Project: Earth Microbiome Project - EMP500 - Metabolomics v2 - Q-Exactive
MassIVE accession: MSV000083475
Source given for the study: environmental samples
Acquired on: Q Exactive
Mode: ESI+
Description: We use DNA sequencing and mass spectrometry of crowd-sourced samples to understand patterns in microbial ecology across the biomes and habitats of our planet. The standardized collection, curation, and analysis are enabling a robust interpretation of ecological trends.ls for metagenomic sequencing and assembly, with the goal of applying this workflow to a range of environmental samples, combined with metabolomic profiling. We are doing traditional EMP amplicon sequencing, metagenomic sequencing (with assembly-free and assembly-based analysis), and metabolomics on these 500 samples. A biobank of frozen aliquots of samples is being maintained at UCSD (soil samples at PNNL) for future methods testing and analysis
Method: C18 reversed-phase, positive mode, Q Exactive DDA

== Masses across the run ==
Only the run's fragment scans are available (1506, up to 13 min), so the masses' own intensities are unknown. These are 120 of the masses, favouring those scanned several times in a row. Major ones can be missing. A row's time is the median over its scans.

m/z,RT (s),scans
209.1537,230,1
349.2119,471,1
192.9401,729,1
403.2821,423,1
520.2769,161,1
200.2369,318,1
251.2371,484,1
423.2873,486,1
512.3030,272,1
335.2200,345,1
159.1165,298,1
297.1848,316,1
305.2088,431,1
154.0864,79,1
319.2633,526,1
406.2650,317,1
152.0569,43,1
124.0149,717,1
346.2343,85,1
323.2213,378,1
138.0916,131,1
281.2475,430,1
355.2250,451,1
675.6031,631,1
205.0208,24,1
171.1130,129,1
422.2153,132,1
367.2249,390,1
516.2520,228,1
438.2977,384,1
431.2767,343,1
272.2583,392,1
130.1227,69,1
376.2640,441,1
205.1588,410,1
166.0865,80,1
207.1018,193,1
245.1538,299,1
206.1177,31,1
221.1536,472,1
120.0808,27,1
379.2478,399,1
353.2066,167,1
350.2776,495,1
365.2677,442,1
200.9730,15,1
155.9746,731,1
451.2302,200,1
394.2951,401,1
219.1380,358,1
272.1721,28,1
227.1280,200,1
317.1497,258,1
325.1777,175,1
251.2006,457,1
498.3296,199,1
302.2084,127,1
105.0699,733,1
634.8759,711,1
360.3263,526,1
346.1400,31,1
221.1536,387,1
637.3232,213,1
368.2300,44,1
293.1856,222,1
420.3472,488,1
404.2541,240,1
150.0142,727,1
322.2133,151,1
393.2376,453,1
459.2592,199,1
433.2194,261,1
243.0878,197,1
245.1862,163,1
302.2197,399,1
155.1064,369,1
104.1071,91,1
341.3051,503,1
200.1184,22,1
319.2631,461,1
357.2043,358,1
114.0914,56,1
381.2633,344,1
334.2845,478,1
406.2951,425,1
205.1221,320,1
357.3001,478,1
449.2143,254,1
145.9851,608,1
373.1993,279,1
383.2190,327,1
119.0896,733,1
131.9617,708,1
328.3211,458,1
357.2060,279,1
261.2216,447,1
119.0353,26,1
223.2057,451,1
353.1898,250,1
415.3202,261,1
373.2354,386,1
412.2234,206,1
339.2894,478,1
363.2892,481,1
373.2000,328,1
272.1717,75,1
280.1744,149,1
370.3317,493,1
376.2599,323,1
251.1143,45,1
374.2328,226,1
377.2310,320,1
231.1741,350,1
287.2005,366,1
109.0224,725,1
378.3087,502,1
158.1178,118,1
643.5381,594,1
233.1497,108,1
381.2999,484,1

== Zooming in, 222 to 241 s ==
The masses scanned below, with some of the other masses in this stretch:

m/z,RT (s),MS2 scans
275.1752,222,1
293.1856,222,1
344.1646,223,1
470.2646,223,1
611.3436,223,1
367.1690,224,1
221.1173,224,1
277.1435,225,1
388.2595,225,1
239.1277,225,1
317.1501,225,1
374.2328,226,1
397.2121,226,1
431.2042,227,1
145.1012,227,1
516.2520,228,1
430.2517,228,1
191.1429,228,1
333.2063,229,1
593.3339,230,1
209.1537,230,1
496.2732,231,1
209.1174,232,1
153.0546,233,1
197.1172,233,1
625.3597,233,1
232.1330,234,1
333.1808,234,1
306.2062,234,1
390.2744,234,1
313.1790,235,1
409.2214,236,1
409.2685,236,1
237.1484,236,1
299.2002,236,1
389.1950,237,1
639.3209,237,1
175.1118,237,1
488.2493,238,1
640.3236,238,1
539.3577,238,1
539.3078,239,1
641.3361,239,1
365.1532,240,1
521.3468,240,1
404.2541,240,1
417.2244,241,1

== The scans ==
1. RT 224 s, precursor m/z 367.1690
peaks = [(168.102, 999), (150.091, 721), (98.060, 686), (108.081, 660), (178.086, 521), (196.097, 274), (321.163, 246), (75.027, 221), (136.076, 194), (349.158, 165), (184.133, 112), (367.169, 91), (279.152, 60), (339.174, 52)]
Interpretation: Ion formula probably C18H27N2O4S+.
Peak formulas, by exact mass: 75.027 = C3H7S+ | 98.060 = C5H8NO+ | 108.081 = C7H10N+ | 136.076 = C8H10NO+ | 150.091 = C9H12NO+ | 168.102 = C9H14NO2+ | 178.086 = C10H12NO2+ | 184.133 = C10H18NO2+ | 196.097 = C10H14NO3+ | 279.152 = C15H23N2OS+ | 321.163 = C17H25N2O2S+ | 339.174 = C17H27N2O3S+ | 349.158 = C18H25N2O3S+ | 367.169 = precursor

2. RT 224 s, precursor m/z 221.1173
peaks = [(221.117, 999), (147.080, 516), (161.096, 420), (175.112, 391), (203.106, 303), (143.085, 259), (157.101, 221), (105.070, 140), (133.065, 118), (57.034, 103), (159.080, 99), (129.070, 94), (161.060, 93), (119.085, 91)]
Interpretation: The ion is C13H17O3+.
Peak formulas, by exact mass: 57.034 = C3H5O+ | 105.070 = C8H9+ | 119.085 = C9H11+ | 129.070 = C10H9+ | 133.065 = C9H9O+ | 143.085 = C11H11+ | 147.080 = C10H11O+ | 157.101 = C12H13+ | 159.080 = C11H11O+ | 161.060 = C10H9O2+ | 161.096 = C11H13O+ | 175.112 = C12H15O+ | 203.106 = C13H15O2+ | 221.117 = precursor

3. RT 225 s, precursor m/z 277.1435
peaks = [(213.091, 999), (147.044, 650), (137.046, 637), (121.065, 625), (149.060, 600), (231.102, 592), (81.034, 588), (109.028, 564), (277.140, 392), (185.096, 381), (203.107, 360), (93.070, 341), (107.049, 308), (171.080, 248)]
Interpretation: The ion is C16H21O4+.
Peak formulas, by exact mass: 81.034 = C5H5O+ | 93.070 = C7H9+ | 107.049 = C7H7O+ | 109.028 = C6H5O2+ | 121.065 = C8H9O+ | 147.044 = C9H7O2+ | 149.060 = C9H9O2+ | 171.080 = C12H11O+ | 185.096 = C13H13O+ | 203.107 = C13H15O2+ | 213.091 = C14H13O2+ | 231.102 = C14H15O3+ | 277.140 = precursor

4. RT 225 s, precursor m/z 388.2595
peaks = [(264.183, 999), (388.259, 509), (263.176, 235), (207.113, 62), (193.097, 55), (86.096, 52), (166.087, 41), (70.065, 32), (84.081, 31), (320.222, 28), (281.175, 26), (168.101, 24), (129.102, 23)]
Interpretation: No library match. Tentative formulas, best first: C22H34N3O3+, score 0.64. Top candidate: [M+H]+ of C22H33N3O3. If C22H34N3O3+: peaks explained: 263.176 C15H23N2O2+, 207.113 C11H15N2O2+, 193.097 C10H13N2O2+, 166.087 C9H12NO2+, 86.096 C5H12N+.

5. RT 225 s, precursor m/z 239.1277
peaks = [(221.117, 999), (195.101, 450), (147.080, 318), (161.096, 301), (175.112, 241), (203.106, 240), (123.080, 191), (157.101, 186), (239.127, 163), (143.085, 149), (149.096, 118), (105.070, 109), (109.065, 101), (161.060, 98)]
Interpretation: C13H19O4+; most likely C13H18O4 as [M+H]+. No structure assigned.
Peak formulas, by exact mass: 105.070 = C8H9+ | 109.065 = C7H9O+ | 123.080 = C8H11O+ | 143.085 = C11H11+ | 147.080 = C10H11O+ | 149.096 = C10H13O+ | 157.101 = C12H13+ | 161.060 = C10H9O2+ | 161.096 = C11H13O+ | 175.112 = C12H15O+ | 195.101 = C11H15O3+ | 203.106 = C13H15O2+ | 221.117 = C13H17O3+ | 239.127 = precursor
Structure candidates for C13H18O4 [M+H]+, most likely first: CC12CCC(=O)C(CCC(=O)O)C1CCC2=O (30%) | O=C(O)CCC1C2C=CC(C2)C1CCC(=O)O (11%) | none of these (59%)

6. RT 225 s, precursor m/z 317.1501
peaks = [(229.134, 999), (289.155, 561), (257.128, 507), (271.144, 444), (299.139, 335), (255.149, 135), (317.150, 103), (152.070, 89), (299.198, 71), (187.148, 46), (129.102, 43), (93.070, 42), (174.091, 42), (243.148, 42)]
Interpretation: C17H21N2O4+; most likely C17H20N2O4 as [M+H]+. No structure assigned. Class: Tetrapyrroles and derivatives.
Peak formulas, by exact mass: 93.070 = C7H9+ | 129.102 = C6H13N2O+ | 152.070 = C8H10NO2+ | 174.091 = C11H12NO+ | 187.148 = C14H19+ | 229.134 = C14H17N2O+ | 243.148 = C15H19N2O+ | 255.149 = C16H19N2O+ | 257.128 = C15H17N2O2+ | 271.144 = C16H19N2O2+ | 289.155 = C16H21N2O3+ | 299.139 = C17H19N2O3+ | 317.150 = precursor
Structure candidates for C17H20N2O4 [M+H]+, most likely first: CCC1=C(C)C(=O)NC1=Cc1[nH]c(C=O)c(CCC(=O)O)c1C (in silico) (11%) | CCC1=C(C)C(=Cc2[nH]c(C=O)c(CCC(=O)O)c2C)NC1=O (in silico) (5%) | none of these (84%)

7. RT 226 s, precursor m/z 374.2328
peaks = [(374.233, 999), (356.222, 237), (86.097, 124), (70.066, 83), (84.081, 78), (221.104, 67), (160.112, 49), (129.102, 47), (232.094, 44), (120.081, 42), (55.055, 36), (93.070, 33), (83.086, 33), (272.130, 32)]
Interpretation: Ion formula probably C22H32NO4+.
Peak formulas, by exact mass: 55.055 = C4H7+ | 70.066 = C4H8N+ | 83.086 = C6H11+ | 84.081 = C5H10N+ | 86.097 = C5H12N+ | 93.070 = C7H9+ | 120.081 = C8H10N+ | 160.112 = C11H14N+ | 221.104 = C12H15NO3+• | 356.222 = C22H30NO3+ | 374.233 = precursor

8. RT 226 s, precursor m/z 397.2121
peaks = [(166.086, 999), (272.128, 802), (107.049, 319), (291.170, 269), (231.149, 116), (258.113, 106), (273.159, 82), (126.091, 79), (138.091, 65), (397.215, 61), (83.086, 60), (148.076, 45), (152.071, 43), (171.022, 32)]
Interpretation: Ion formula probably C23H29N2O4+.
Peak formulas, by exact mass: 83.086 = C6H11+ | 107.049 = C7H7O+ | 126.091 = C7H12NO+ | 138.091 = C8H12NO+ | 148.076 = C9H10NO+ | 152.071 = C8H10NO2+ | 166.086 = C9H12NO2+ | 231.149 = C14H19N2O+ | 258.113 = C15H16NO3+ | 272.128 = C16H18NO3+ | 273.159 = C16H21N2O2+ | 291.170 = C16H23N2O3+ | 397.215 = precursor

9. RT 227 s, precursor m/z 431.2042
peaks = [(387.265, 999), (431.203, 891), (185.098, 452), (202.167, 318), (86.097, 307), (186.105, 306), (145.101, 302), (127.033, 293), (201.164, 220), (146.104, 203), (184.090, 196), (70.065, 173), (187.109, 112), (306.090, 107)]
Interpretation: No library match. Formula: undetermined. Small ions: 145.101 C11H13+, 86.097 C5H12N+, 70.065 C4H8N+. Commonly read as 86.097 (leucine or isoleucine immonium), 70.065 (proline immonium), though other structures fit.

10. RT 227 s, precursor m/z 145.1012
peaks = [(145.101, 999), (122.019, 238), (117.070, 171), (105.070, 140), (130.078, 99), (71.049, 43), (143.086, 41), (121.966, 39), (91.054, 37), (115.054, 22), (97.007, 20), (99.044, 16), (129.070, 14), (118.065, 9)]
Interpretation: The ion is C11H13+.
Peak formulas, by exact mass: 91.054 = C7H7+ | 105.070 = C8H9+ | 115.054 = C9H7+ | 117.070 = C9H9+ | 129.070 = C10H9+ | 130.078 = C10H10+• | 145.101 = precursor
Structure candidates for C11H14O [M+H-H2O]+, most likely first: 4-methyl-1,2,3,4-tetrahydronaphthalen-1-ol, CC1CCC(O)c2ccccc21 (7%) | 1-methyl-3,4-dihydro-2H-naphthalen-1-ol, CC1(O)CCCc2ccccc21 (7%) | 2,2-dimethyl-1,3-dihydroinden-1-ol, CC1(C)Cc2ccccc2C1O (3%) | none of these (83%)

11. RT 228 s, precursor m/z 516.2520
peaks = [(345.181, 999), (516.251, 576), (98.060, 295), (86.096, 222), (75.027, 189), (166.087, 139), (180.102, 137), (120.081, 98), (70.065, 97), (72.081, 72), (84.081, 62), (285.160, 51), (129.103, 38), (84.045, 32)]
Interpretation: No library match. Tentative formulas, best first: C27H38N3O5S+, score 0.11. Small ions: 166.087 C9H12NO2+, 120.081 C8H10N+, 98.060 C5H8NO+, 86.096 C5H12N+, 84.081 C5H10N+, 72.081 C4H10N+, 70.065 C4H8N+. Commonly read as 86.096 (leucine or isoleucine immonium), though other structures fit.

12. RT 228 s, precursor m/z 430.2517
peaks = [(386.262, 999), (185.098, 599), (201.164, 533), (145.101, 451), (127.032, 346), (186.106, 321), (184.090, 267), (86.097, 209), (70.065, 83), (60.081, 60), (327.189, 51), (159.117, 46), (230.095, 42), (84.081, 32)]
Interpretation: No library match. Tentative formulas, best first: C24H36N3O2S+, score 0.35. Precursor loses CO2 to 386.262. Small ions: 145.101 C11H13+, 86.097 C5H12N+, 70.065 C4H8N+, 60.081 C3H10N+. Commonly read as 86.097 (leucine or isoleucine immonium), though other structures fit.

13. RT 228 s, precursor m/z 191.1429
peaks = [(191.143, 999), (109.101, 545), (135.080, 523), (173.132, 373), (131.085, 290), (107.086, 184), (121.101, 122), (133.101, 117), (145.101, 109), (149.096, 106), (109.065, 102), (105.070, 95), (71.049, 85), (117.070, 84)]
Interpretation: The ion is C13H19O+.
Peak formulas, by exact mass: 71.049 = C4H7O+ | 105.070 = C8H9+ | 107.086 = C8H11+ | 109.065 = C7H9O+ | 109.101 = C8H13+ | 117.070 = C9H9+ | 131.085 = C10H11+ | 135.080 = C9H11O+ | 145.101 = C11H13+ | 149.096 = C10H13O+ | 173.132 = C13H17+ | 191.143 = precursor

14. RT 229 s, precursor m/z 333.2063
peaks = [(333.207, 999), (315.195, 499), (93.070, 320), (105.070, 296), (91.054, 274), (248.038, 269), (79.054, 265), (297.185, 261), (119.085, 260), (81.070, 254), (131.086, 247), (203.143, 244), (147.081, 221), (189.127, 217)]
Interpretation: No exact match. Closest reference: Prostaglandin A1, CCCCCC(O)C=CC1C=CC(=O)C1CCCCCCC(=O)O ([M+H-H2O]+ 319.2268), shifted by +13.9793 (+O -H2). That gives C20H29O4+. Probably CH2 oxidized to a carbonyl; the site is not known. The formula is firmer than the structure.
Peak formulas, by exact mass: 79.054 = C6H7+ | 81.070 = C6H9+ | 91.054 = C7H7+ | 93.070 = C7H9+ | 105.070 = C8H9+ | 119.085 = C9H11+ | 131.086 = C10H11+ | 147.081 = C10H11O+ | 189.127 = C13H17O+ | 203.143 = C14H19O+ | 297.185 = C20H25O2+ | 315.195 = C20H27O3+ | 333.207 = precursor

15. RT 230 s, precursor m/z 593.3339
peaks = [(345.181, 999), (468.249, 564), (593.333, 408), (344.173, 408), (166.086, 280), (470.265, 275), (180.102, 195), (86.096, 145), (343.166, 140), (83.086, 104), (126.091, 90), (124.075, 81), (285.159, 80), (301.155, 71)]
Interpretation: [M+H]+ of C33H44N4O6; best candidate, uncertain: Urobilinogen, CCC1=C(C)C(Cc2[nH]c(Cc3[nH]c(CC4NC(=O)C(C)=C4CC)c(C)c3CCC(=O)O)c(CCC(=O)O)c2C)NC1=O. Class: Tetrapyrroles and derivatives.
Peak formulas, by exact mass: 83.086 = C6H11+ | 86.096 = C5H12N+ | 124.075 = C7H10NO+ | 126.091 = C7H12NO+ | 166.086 = C9H12NO2+ | 180.102 = C10H14NO2+ | 285.159 = C17H21N2O2+ | 301.155 = C17H21N2O3+ | 343.166 = C19H23N2O4+ | 344.173 = C19H24N2O4+• | 345.181 = C19H25N2O4+ | 468.249 = C26H34N3O5+ | 470.265 = C26H36N3O5+ | 593.333 = precursor
Structure candidates for C33H44N4O6 [M+H]+, most likely first: Urobilinogen, CCC1=C(C)C(Cc2[nH]c(Cc3[nH]c(CC4NC(=O)C(C)=C4CC)c(C)c3CCC(=O)O)c(CCC(=O)O)c2C)NC1=O (52%) | none of these (48%)

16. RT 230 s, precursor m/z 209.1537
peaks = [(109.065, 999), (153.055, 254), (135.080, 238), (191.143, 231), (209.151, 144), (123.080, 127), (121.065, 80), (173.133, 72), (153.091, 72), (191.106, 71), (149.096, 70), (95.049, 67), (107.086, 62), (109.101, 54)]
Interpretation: The ion is C13H21O2+.
Peak formulas, by exact mass: 95.049 = C6H7O+ | 107.086 = C8H11+ | 109.065 = C7H9O+ | 109.101 = C8H13+ | 121.065 = C8H9O+ | 123.080 = C8H11O+ | 135.080 = C9H11O+ | 149.096 = C10H13O+ | 153.091 = C9H13O2+ | 173.133 = C13H17+ | 191.143 = C13H19O+ | 209.151 = precursor

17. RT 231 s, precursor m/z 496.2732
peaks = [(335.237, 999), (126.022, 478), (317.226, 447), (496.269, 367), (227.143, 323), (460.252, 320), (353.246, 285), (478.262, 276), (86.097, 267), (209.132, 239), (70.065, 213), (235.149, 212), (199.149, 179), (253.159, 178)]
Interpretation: The ion is C26H42NO6S+. Class: Steroids and steroid derivatives.
Peak formulas, by exact mass: 70.065 = C4H8N+ | 86.097 = C5H12N+ | 126.022 = C2H8NO3S+ | 199.149 = C15H19+ | 209.132 = C16H17+ | 227.143 = C16H19O+ | 235.149 = C18H19+ | 253.159 = C18H21O+ | 317.226 = C24H29+ | 335.237 = C24H31O+ | 353.246 = C24H33O2+ | 460.252 = C26H38NO4S+ | 478.262 = C26H40NO5S+ | 496.269 = precursor

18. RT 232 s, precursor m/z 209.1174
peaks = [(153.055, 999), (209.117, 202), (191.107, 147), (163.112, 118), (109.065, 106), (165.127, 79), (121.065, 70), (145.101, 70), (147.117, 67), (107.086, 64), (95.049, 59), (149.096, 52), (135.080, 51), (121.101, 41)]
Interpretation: The ion is C12H17O3+.
Peak formulas, by exact mass: 95.049 = C6H7O+ | 107.086 = C8H11+ | 109.065 = C7H9O+ | 121.065 = C8H9O+ | 135.080 = C9H11O+ | 145.101 = C11H13+ | 147.117 = C11H15+ | 149.096 = C10H13O+ | 153.055 = C8H9O3+ | 163.112 = C11H15O+ | 165.127 = C11H17O+ | 191.107 = C12H15O2+ | 209.117 = precursor

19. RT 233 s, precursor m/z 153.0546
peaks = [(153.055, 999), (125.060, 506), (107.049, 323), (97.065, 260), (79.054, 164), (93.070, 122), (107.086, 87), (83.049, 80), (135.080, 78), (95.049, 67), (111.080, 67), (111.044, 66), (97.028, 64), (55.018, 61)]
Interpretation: The ion is C8H9O3+.
Peak formulas, by exact mass: 55.018 = C3H3O+ | 79.054 = C6H7+ | 83.049 = C5H7O+ | 95.049 = C6H7O+ | 97.028 = C5H5O2+ | 97.065 = C6H9O+ | 107.049 = C7H7O+ | 111.044 = C6H7O2+ | 125.060 = C7H9O2+ | 153.055 = precursor

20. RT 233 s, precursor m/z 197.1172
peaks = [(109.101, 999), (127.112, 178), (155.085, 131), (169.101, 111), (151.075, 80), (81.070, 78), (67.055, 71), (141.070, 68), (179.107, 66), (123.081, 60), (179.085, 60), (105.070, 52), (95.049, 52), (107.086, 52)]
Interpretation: The ion is C11H17O3+.
Peak formulas, by exact mass: 67.055 = C5H7+ | 81.070 = C6H9+ | 95.049 = C6H7O+ | 105.070 = C8H9+ | 107.086 = C8H11+ | 109.101 = C8H13+ | 123.081 = C8H11O+ | 127.112 = C8H15O+ | 151.075 = C9H11O2+ | 179.107 = C11H15O2+

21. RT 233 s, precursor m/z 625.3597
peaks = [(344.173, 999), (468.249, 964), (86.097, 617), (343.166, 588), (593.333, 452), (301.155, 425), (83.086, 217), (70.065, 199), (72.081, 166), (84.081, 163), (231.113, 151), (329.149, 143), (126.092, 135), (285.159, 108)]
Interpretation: C34H49N4O7+; most likely C34H48N4O7 as [M+H]+. No structure assigned. Class: Tetrapyrroles and derivatives.
Peak formulas, by exact mass: 70.065 = C4H8N+ | 72.081 = C4H10N+ | 83.086 = C6H11+ | 84.081 = C5H10N+ | 86.097 = C5H12N+ | 126.092 = C7H12NO+ | 231.113 = C13H15N2O2+ | 285.159 = C17H21N2O2+ | 301.155 = C17H21N2O3+ | 329.149 = C18H21N2O4+ | 343.166 = C19H23N2O4+ | 344.173 = C19H24N2O4+• | 468.249 = C26H34N3O5+ | 593.333 = C33H45N4O6+

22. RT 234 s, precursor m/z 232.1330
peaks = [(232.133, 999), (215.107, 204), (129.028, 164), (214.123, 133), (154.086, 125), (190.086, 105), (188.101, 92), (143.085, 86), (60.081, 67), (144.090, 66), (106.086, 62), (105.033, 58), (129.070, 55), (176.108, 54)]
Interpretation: The ion is C14H18NO2+.
Peak formulas, by exact mass: 105.033 = C7H5O+ | 129.070 = C10H9+ | 143.085 = C11H11+ | 154.086 = C8H12NO2+ | 176.108 = C11H14NO+ | 190.086 = C11H12NO2+ | 214.123 = C14H16NO+ | 215.107 = C14H15O2+ | 232.133 = precursor

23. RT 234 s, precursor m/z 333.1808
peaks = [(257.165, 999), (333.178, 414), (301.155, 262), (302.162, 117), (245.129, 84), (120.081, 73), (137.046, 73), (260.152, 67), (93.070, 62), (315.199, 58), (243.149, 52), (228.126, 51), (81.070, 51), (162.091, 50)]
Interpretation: C18H25N2O4+; most likely C18H24N2O4 as [M+H]+. No structure assigned.
Peak formulas, by exact mass: 81.070 = C6H9+ | 93.070 = C7H9+ | 120.081 = C8H10N+ | 162.091 = C10H12NO+ | 243.149 = C15H19N2O+ | 245.129 = C14H17N2O2+ | 257.165 = C16H21N2O+ | 301.155 = C17H21N2O3+ | 302.162 = C17H22N2O3+• | 333.178 = precursor

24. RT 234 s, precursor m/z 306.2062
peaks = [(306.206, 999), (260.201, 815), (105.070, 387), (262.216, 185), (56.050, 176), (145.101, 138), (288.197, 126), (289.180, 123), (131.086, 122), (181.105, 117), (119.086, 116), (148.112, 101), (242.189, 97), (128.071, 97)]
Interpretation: The ion is C18H28NO3+.
Peak formulas, by exact mass: 56.050 = C3H6N+ | 105.070 = C8H9+ | 119.086 = C9H11+ | 128.071 = C6H10NO2+ | 131.086 = C10H11+ | 145.101 = C11H13+ | 148.112 = C10H14N+ | 242.189 = C17H24N+ | 260.201 = C17H26NO+ | 262.216 = C17H28NO+ | 288.197 = C18H26NO2+ | 289.180 = C18H25O3+ | 306.206 = precursor

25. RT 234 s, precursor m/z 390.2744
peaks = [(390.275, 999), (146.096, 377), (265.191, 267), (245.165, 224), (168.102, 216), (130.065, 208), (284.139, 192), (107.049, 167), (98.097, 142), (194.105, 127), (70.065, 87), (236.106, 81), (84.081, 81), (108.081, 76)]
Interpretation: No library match. Tentative formulas, best first: C22H36N3O3+, score 0.16. Small ions: 146.096 C10H12N+, 130.065 C9H8N+, 108.081 C7H10N+, 107.049 C7H7O+, 98.097 C6H12N+, 84.081 C5H10N+, 70.065 C4H8N+. Commonly read as 130.065 (indole methylene), 84.081 (lysine or pipecolate immonium), 70.065 (proline immonium), though other structures fit.

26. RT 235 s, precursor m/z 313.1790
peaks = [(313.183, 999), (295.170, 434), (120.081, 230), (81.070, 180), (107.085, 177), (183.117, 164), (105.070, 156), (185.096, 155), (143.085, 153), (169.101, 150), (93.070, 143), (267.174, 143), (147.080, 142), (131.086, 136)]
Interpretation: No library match. Formula: undetermined. Precursor loses CH2O2 to 267.174. Small ions: 169.101 C13H13+, 143.085 C11H11+, 131.086 C10H11+, 120.081 C8H10N+, 107.085 C8H11+, 105.070 C8H9+, 93.070 C7H9+, 81.070 C6H9+. Commonly read as 120.081 (phenylalanine immonium), though other structures fit.

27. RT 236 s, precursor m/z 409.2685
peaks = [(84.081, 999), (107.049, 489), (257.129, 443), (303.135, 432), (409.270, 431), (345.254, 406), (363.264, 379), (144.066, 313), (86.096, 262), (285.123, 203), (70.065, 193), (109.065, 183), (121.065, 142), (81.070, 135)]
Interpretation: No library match. Tentative formulas, best first: C22H37N2O5+, score 0.32. Precursor loses CH2O2 to 363.264. Small ions: 144.066 C6H10NO3+, 121.065 C8H9O+, 109.065 C7H9O+, 107.049 C7H7O+, 86.096 C5H12N+, 84.081 C5H10N+, 81.070 C6H9+, 70.065 C4H8N+. Commonly read as 86.096 (leucine or isoleucine immonium), 84.081 (lysine or pipecolate immonium), 70.065 (proline immonium), though other structures fit.

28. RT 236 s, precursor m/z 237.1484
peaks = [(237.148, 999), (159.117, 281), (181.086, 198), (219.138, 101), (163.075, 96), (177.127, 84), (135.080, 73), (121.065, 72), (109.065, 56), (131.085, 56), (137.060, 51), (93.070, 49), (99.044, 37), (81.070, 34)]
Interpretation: C14H21O3+; most likely C14H20O3 as [M+H]+. No structure assigned.
Peak formulas, by exact mass: 81.070 = C6H9+ | 93.070 = C7H9+ | 99.044 = C5H7O2+ | 109.065 = C7H9O+ | 121.065 = C8H9O+ | 131.085 = C10H11+ | 135.080 = C9H11O+ | 137.060 = C8H9O2+ | 159.117 = C12H15+ | 163.075 = C10H11O2+ | 177.127 = C12H17O+ | 181.086 = C10H13O3+ | 219.138 = C14H19O2+ | 237.148 = precursor

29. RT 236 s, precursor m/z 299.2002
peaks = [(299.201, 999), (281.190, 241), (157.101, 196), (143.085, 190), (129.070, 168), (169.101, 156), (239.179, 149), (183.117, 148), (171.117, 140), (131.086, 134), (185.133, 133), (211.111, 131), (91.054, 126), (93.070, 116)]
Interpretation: Formula only (level 4): ion C20H27O2+; adduct uncertain.
Peak formulas, by exact mass: 91.054 = C7H7+ | 93.070 = C7H9+ | 129.070 = C10H9+ | 131.086 = C10H11+ | 143.085 = C11H11+ | 157.101 = C12H13+ | 169.101 = C13H13+ | 171.117 = C13H15+ | 183.117 = C14H15+ | 185.133 = C14H17+ | 211.111 = C15H15O+ | 239.179 = C18H23+ | 281.190 = C20H25O+ | 299.201 = precursor

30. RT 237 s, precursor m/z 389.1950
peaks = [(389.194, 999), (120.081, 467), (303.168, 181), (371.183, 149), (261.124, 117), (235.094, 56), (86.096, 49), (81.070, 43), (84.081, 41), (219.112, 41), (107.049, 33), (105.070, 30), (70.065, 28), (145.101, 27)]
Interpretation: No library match. Formula: undetermined. Small ions: 145.101 C11H13+, 120.081 C8H10N+, 107.049 C7H7O+, 105.070 C8H9+, 86.096 C5H12N+, 84.081 C5H10N+, 81.070 C6H9+, 70.065 C4H8N+. Commonly read as 120.081 (phenylalanine immonium), though other structures fit.

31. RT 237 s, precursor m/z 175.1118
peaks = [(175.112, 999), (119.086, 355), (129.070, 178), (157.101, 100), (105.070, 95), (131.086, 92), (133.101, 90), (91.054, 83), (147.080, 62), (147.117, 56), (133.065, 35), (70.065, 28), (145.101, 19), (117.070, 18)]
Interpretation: The ion is C12H15O+.
Peak formulas, by exact mass: 91.054 = C7H7+ | 105.070 = C8H9+ | 117.070 = C9H9+ | 119.086 = C9H11+ | 129.070 = C10H9+ | 131.086 = C10H11+ | 133.065 = C9H9O+ | 145.101 = C11H13+ | 147.080 = C10H11O+ | 147.117 = C11H15+ | 157.101 = C12H13+ | 175.112 = precursor

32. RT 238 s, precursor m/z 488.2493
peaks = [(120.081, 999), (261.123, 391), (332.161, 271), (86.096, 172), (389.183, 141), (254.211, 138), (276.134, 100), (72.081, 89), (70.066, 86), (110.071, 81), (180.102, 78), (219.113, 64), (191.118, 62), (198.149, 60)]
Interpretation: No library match. Formula: undetermined. Small ions: 120.081 C8H10N+, 110.071 C5H8N3+, 86.096 C5H12N+, 72.081 C4H10N+, 70.066 C4H8N+. Commonly read as 120.081 (phenylalanine immonium), 86.096 (leucine or isoleucine immonium), though other structures fit.

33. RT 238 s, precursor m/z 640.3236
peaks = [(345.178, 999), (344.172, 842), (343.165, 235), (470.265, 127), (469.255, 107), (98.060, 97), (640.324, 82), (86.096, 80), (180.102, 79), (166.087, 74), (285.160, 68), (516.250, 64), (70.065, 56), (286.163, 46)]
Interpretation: Tentatively the lipid PC 22:4;O2 (C30H52NO10P, [M+Na]+). This scan alone may not settle the call.
Peak formulas, by exact mass: 70.065 = C4H8N+ | 86.096 = C5H12N+ | 98.060 = C5H8NO+ | 166.087 = C9H12NO2+ | 180.102 = C10H14NO2+ | 285.160 = C13H27NaO3P+ | 286.163 = C12H25NNaO5+ | 343.165 = C15H29NaO5P+ | 344.172 = C16H26NO7+ | 345.178 = C16H27NO7+• | 516.250 = C28H39NO6P+ | 640.324 = precursor

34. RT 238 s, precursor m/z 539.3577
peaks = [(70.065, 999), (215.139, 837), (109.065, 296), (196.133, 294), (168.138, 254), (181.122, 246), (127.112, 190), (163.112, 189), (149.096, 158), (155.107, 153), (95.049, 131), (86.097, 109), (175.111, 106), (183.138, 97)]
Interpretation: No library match. Formula: undetermined. Small ions: 168.138 C10H18NO+, 163.112 C11H15O+, 155.107 C9H15O2+, 149.096 C10H13O+, 127.112 C8H15O+, 109.065 C7H9O+, 95.049 C6H7O+, 86.097 C5H12N+, 70.065 C4H8N+. Commonly read as 70.065 (proline immonium), though other structures fit.

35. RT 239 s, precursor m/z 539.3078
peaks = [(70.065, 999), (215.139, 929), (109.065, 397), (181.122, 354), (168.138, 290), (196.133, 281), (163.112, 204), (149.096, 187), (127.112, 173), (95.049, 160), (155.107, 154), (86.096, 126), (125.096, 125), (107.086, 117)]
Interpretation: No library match. Tentative formulas, best first: C26H43N4O8+, score 0.25. Small ions: 168.138 C10H18NO+, 163.112 C11H15O+, 155.107 C9H15O2+, 149.096 C10H13O+, 127.112 C8H15O+, 125.096 C8H13O+, 109.065 C7H9O+, 107.086 C8H11+, 95.049 C6H7O+, 86.096 C5H12N+, 70.065 C4H8N+. Commonly read as 70.065 (proline immonium), though other structures fit.

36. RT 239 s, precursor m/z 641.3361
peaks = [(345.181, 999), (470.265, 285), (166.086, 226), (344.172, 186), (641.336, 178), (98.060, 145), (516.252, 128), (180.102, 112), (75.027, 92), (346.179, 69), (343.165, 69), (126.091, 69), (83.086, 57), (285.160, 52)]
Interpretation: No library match. Formula: undetermined. Small ions: 126.091 C7H12NO+, 98.060 C5H8NO+, 83.086 C6H11+.

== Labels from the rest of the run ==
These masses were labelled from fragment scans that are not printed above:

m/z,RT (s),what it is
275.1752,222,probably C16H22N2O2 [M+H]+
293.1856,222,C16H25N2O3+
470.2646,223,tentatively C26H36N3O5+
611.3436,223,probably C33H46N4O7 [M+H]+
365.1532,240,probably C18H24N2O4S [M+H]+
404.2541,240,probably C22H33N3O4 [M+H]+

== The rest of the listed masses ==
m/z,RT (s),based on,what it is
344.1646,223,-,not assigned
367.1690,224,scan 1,tentatively C18H27N2O4S+
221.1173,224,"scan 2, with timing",probably [M+H-H2O]+ of the molecule that gives 239.1277 (C13H18O4)
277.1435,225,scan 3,C16H21O4+
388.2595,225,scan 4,not assigned
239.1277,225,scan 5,probably C13H18O4 [M+H]+
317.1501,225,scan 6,probably C17H20N2O4 [M+H]+
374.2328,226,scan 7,tentatively C22H32NO4+
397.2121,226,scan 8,tentatively C23H29N2O4+
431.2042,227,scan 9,not assigned
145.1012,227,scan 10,C11H13+
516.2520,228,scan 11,not assigned
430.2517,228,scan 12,not assigned
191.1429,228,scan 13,C13H19O+
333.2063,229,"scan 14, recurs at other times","C20H29O4+ (perhaps background, or a peak's tail)"
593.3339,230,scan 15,"tentatively Urobilinogen, C33H44N4O6 [M+H]+"
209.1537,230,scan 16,C13H21O2+
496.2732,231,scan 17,C26H42NO6S+
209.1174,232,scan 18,C12H17O3+
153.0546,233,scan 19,C8H9O3+
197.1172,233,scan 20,C11H17O3+
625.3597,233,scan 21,probably C34H48N4O7 [M+H]+
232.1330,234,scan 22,C14H18NO2+
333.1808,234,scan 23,probably C18H24N2O4 [M+H]+
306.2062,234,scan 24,C18H28NO3+
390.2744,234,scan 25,not assigned
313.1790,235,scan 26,not assigned
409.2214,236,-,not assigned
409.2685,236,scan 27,not assigned
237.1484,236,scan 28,probably C14H20O3 [M+H]+
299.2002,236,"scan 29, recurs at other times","C20H27O2+ (perhaps background, or a peak's tail)"
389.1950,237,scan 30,not assigned
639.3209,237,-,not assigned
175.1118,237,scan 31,C12H15O+
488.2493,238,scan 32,not assigned
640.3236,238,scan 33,"tentatively PC 22:4;O2, C30H52NO10P [M+Na]+"
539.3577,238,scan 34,not assigned
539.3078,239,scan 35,not assigned
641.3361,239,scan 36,not assigned
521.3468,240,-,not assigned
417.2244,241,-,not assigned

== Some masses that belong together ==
- At 225 s, 2 masses probably come from one molecule, C13H18O4: 239.1277 [M+H]+ and 221.1173 [M+H-H2O]+.